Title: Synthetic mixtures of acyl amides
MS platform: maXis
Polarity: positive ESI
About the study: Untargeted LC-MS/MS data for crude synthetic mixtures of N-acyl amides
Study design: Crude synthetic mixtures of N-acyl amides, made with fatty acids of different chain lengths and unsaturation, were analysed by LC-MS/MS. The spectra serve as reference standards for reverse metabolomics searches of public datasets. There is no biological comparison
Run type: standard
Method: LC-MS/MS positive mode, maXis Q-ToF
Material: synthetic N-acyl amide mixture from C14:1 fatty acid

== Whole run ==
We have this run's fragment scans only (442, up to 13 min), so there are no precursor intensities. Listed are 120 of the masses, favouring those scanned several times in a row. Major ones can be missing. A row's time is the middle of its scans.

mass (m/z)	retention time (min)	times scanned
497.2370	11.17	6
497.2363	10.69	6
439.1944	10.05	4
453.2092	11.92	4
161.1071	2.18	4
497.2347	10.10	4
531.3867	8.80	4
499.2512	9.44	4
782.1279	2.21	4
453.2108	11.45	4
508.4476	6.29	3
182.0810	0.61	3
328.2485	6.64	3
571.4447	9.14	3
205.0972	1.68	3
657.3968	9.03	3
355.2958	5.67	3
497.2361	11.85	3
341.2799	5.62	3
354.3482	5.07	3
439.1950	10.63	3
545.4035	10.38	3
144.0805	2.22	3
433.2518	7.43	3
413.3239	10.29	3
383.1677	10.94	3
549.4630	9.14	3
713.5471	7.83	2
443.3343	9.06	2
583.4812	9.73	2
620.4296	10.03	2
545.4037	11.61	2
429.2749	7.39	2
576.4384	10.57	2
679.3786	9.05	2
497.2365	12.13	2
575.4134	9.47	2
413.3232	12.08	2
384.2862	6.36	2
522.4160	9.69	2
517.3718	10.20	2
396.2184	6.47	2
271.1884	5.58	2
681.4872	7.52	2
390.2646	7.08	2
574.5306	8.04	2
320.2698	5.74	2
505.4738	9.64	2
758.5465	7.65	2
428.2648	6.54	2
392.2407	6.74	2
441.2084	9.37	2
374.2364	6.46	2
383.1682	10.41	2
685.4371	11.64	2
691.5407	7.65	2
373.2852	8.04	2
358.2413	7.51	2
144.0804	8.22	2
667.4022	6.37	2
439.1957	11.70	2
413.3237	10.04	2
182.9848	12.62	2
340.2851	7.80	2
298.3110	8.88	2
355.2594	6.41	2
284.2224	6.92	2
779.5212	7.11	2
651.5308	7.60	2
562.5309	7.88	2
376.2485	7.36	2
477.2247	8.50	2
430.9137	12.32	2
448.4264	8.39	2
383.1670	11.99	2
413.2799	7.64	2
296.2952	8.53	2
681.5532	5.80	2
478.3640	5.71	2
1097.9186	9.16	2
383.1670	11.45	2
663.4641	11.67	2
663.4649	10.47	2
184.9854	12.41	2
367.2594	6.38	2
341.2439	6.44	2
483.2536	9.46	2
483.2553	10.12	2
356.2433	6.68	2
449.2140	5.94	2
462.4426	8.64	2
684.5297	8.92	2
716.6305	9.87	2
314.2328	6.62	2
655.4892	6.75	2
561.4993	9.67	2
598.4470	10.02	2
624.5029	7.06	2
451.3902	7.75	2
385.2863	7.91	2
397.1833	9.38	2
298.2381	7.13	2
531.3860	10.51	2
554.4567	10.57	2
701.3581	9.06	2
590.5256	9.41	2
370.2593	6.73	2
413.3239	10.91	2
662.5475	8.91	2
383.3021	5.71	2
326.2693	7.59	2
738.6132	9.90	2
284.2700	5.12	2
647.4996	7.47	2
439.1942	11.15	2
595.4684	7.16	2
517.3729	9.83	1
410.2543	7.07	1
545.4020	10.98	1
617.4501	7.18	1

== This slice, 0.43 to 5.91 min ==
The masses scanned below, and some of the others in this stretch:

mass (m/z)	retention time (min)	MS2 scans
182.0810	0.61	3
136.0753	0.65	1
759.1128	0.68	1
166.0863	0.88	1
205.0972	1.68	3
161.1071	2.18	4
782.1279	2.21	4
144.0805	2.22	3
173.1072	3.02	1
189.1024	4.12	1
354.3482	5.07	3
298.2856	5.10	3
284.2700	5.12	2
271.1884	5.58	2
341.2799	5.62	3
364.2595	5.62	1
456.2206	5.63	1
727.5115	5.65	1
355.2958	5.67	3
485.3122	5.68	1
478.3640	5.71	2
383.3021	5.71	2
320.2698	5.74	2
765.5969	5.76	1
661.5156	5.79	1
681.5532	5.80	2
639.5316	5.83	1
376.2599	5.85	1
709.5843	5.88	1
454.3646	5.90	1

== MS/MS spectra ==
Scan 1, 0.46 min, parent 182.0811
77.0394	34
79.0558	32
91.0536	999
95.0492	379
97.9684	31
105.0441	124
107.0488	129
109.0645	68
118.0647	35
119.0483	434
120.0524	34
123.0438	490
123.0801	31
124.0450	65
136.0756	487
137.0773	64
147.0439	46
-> Peaks explained: 136.0756 C8H10NO+, 91.0536 C7H7+. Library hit: Tyrosine; C9H11NO3; [M+H]+; NC(Cc1ccc(O)cc1)C(=O)O.

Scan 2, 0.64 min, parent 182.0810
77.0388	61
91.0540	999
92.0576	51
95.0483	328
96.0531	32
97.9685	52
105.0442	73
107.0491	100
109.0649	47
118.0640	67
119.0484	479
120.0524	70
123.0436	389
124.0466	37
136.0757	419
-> Fragment formulas: 136.0757 C8H10NO+, 119.0484 C8H7O+, 107.0491 C7H7O+, 95.0483 C6H7O+, 91.0540 C7H7+, 77.0388 C6H5+. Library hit: Tyrosine; C9H11NO3; [M+H]+; NC(Cc1ccc(O)cc1)C(=O)O. No standard was run, so an isomer is possible.

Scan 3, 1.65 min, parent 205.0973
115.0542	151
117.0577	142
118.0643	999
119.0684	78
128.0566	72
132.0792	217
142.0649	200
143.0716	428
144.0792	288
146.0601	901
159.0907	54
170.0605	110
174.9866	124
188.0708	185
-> Putatively Tryptophan (C11H12N2O2, [M+H]+): NC(Cc1c[nH]c2ccccc12)C(=O)O

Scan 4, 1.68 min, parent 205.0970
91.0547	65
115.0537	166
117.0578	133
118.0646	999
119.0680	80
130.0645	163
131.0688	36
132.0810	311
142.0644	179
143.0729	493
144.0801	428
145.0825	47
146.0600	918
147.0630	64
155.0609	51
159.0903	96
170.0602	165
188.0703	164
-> Assigned ions: 146.0600 C9H8NO+, 144.0801 C10H10N+, 118.0646 C8H8N+. Tryptophan, C11H12N2O2, [M+H]+, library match (level 2). SMILES NC(Cc1c[nH]c2ccccc12)C(=O)O

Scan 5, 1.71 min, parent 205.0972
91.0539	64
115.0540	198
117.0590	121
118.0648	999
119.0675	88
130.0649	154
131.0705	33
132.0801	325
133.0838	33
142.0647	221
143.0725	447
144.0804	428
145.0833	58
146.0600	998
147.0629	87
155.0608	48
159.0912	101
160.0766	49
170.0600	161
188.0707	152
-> Assigned ions: 146.0600 C9H8NO+, 144.0804 C10H10N+, 118.0648 C8H8N+. Level 2: Tryptophan | C11H12N2O2 | [M+H]+ | NC(Cc1c[nH]c2ccccc12)C(=O)O

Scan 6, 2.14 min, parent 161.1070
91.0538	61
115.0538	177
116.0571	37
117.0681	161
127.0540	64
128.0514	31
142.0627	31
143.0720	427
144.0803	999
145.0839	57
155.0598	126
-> Mass differences fit NH3 to 144.0803. Assigned product ions: 144.0803 C10H10N+, 115.0538 C9H7+, 91.0538 C7H7+. Likely Tryptamine, NCCc1c[nH]c2ccccc12 (C10H12N2, [M+H]+). Class: Indoles and derivatives.
Chance of each structure for C10H12N2 [M+H]+:
- Tryptamine, NCCc1c[nH]c2ccccc12 (0.83)
- not listed (0.17)

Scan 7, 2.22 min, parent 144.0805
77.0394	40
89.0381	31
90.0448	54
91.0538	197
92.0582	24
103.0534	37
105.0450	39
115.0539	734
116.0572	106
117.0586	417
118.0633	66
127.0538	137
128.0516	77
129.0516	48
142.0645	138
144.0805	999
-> Appears at about the same time as scan 6, and together they fit one molecule, C10H12N2, as [M+H]+ there and [M+H-NH3]+ here. That would make the ion C10H10N+.

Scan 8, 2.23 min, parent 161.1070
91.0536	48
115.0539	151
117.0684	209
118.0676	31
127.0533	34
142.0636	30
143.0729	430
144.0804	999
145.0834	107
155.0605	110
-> Mass differences fit NH3 to 144.0804. Peaks explained: 144.0804 C10H10N+, 115.0539 C9H7+, 91.0536 C7H7+. Likely Tryptamine, NCCc1c[nH]c2ccccc12 (C10H12N2, [M+H]+). Class: Indoles and derivatives.
Chance of each structure for C10H12N2 [M+H]+:
- Tryptamine, NCCc1c[nH]c2ccccc12 (0.83)
- not listed (0.17)

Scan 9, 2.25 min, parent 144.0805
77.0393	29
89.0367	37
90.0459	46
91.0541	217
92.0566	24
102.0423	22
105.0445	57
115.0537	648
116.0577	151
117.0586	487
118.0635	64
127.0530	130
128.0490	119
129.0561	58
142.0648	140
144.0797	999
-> Elutes with scan 6, and the two masses fit one molecule, C10H12N2, as [M+H]+ there and [M+H-NH3]+ here. The ion is then C10H10N+.

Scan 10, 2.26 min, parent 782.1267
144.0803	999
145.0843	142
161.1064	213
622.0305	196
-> Fragments with one fitting formula: 161.1064 C10H13N2+, 144.0803 C10H10N+.

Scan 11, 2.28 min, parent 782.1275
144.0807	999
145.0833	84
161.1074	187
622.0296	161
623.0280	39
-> Fragments with one fitting formula: 161.1074 C10H13N2+, 144.0807 C10H10N+.

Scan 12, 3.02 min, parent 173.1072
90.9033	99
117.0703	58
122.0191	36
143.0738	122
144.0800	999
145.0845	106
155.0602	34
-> Ion formula probably C11H13N2+. This spectrum alone may not be enough to confirm it.

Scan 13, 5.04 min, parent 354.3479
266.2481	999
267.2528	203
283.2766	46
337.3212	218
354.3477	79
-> Assigned ions: 337.3212 C21H41N2O+, 266.2481 C17H32NO+. Likely formula C21H43N3O ([M+H]+, ion C21H44N3O+). Class: Carboximidic acids and derivatives.

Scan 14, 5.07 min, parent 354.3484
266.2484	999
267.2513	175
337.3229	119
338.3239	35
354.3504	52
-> Likely formula C21H43N3O ([M+H]+, ion C21H44N3O+).

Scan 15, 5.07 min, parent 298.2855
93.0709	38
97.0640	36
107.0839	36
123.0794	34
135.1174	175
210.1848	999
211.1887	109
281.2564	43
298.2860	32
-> Formula candidates: C17H36N3O+, score 0.81. Top candidate: [M+H]+ of C17H35N3O. Under C17H36N3O+: peaks explained: 210.1848 C13H24NO+, 135.1174 C10H15+.

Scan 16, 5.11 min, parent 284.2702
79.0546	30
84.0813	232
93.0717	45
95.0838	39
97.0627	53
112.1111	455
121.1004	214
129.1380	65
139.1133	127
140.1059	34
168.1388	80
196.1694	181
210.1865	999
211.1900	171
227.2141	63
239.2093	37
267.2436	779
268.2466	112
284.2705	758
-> Mass differences fit NH3 to 267.2436. Fragment formulas: 267.2436 C16H31N2O+, 121.1004 C9H13+, 112.1111 C7H14N+, 84.0813 C5H10N+. Likely formula C16H33N3O ([M+H]+, ion C16H34N3O+). Class: Carboximidic acids and derivatives.

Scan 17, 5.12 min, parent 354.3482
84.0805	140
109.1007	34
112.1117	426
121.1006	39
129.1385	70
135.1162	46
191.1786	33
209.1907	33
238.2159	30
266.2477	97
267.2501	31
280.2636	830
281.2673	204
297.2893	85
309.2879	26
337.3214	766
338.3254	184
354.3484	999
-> The precursor loses H3N (ammonia) to 337.3214. FA 14:1 amide of spermidine, C21H43N3O, [M+H]+ (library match).

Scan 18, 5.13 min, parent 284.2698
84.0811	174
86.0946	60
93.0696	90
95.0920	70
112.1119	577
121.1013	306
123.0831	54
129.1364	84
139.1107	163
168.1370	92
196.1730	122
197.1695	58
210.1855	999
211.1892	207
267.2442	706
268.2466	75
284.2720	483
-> Assigned ions: 210.1855 C13H24NO+, 112.1119 C7H14N+. Likely formula C16H33N3O ([M+H]+, ion C16H34N3O+).

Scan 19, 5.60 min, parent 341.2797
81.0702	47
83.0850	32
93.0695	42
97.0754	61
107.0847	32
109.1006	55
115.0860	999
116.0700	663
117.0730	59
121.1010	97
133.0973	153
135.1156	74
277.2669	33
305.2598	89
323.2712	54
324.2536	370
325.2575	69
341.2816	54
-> Assigned ions: 324.2536 C19H34NO3+, 133.0973 C5H13N2O2+, 116.0700 C5H10NO2+, 115.0860 C5H11N2O+. Likely formula C19H36N2O3 ([M+H]+, ion C19H37N2O3+). Class: Carboxylic acids and derivatives.

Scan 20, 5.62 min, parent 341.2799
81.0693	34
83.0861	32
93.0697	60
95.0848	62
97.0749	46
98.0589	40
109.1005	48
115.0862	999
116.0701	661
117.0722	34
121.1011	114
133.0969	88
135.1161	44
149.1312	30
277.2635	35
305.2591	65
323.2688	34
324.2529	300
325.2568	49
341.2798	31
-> Peaks explained: 324.2529 C19H34NO3+, 121.1011 C9H13+, 116.0701 C5H10NO2+, 115.0862 C5H11N2O+. Likely formula C19H36N2O3 ([M+H]+, ion C19H37N2O3+). Class: Carboxylic acids and derivatives.

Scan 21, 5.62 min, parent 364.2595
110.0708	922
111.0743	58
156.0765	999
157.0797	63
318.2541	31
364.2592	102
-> Fragments: 156.0765 C6H10N3O2+, 110.0708 C5H8N3+. Composition C20H34N3O3+; not identified further.

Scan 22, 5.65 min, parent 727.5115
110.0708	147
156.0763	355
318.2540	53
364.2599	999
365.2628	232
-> Likely formula C20H33N3O3 ([2M+H]+, ion C40H67N6O6+). Another ion of the same compound would help confirm this.

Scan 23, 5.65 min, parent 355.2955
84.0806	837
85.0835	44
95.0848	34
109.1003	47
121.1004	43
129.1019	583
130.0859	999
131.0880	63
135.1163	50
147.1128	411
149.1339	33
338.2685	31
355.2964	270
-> Assigned product ions: 130.0859 C6H12NO2+, 84.0806 C5H10N+. A weak lead: FA 14:1 amide of lysine, C20H38N2O3, [M+H]+.

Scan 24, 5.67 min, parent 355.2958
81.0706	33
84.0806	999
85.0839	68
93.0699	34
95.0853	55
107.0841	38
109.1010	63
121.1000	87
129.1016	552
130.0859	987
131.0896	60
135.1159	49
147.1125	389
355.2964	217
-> Fragments: 147.1125 C6H15N2O2+, 130.0859 C6H12NO2+, 129.1016 C6H13N2O+, 84.0806 C5H10N+. A weak lead: FA 14:1 amide of lysine, C20H38N2O3, [M+H]+.

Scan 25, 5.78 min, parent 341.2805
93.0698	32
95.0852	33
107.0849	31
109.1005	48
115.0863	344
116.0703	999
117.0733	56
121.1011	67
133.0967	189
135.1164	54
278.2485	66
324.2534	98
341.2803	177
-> Fragments: 324.2534 C19H34NO3+, 135.1164 C10H15+, 133.0967 C5H13N2O2+, 121.1011 C9H13+, 116.0703 C5H10NO2+, 115.0863 C5H11N2O+. Composition C19H37N2O3+; not identified further.

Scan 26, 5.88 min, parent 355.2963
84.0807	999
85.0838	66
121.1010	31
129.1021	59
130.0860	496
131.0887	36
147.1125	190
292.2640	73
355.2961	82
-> Fragment formulas: 292.2640 C19H34NO+, 147.1125 C6H15N2O2+, 130.0860 C6H12NO2+, 129.1021 C6H13N2O+, 84.0807 C5H10N+. Composition C20H39N2O3+; not identified further. Class: Carboxylic acids and derivatives.

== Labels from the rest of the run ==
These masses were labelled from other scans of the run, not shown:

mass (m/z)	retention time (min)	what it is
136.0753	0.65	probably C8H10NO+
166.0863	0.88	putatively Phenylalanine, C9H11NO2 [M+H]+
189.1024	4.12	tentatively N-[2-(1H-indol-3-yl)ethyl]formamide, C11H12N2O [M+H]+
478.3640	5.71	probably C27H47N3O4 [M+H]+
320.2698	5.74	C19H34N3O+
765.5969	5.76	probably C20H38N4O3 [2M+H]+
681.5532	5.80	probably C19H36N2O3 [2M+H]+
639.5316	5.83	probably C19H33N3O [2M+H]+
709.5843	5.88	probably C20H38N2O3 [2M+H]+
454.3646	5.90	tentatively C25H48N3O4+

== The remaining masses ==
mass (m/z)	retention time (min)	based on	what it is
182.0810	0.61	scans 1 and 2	putatively Tyrosine, C9H11NO3 [M+H]+
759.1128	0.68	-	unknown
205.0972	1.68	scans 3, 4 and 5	putatively Tryptophan, C11H12N2O2 [M+H]+
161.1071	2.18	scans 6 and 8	likely Tryptamine, C10H12N2 [M+H]+
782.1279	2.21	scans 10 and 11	unknown
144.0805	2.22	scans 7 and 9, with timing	probably [M+H-NH3]+ of the molecule that gives 161.1071 (likely Tryptamine)
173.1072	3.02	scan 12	tentatively C11H13N2+
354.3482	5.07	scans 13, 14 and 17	putatively FA 14:1 amide of spermidine, C21H43N3O [M+H]+
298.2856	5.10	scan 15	unknown
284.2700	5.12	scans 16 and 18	probably C16H33N3O [M+H]+
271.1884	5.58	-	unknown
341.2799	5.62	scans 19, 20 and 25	probably C19H36N2O3 [M+H]+
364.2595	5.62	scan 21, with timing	probably [M+H]+ of the molecule that gives 727.5115 (C20H33N3O3)
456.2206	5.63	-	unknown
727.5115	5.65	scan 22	probably C20H33N3O3 [2M+H]+
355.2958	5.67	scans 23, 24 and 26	tentatively FA 14:1 amide of lysine, C20H38N2O3 [M+H]+
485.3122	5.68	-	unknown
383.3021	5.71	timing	probably [M+H]+ of the molecule that gives 765.5969 (C20H38N4O3)
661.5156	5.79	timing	probably [2M+Na]+ of the molecule that gives 639.5316 (C19H33N3O)
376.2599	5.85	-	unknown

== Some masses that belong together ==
- At 2.18 min, 2 masses probably come from one molecule, likely Tryptamine (C10H12N2): 161.1071 [M+H]+ and 144.0805 [M+H-NH3]+.
- At 5.65 min, 2 masses probably come from one molecule, C20H33N3O3: 727.5115 [2M+H]+ and 364.2595 [M+H]+.
- At 5.76 min, 2 masses probably come from one molecule, C20H38N4O3: 765.5969 [2M+H]+ and 383.3021 [M+H]+.
- At 5.83 min, 2 masses probably come from one molecule, C19H33N3O: 639.5316 [2M+H]+ and 661.5156 [2M+Na]+.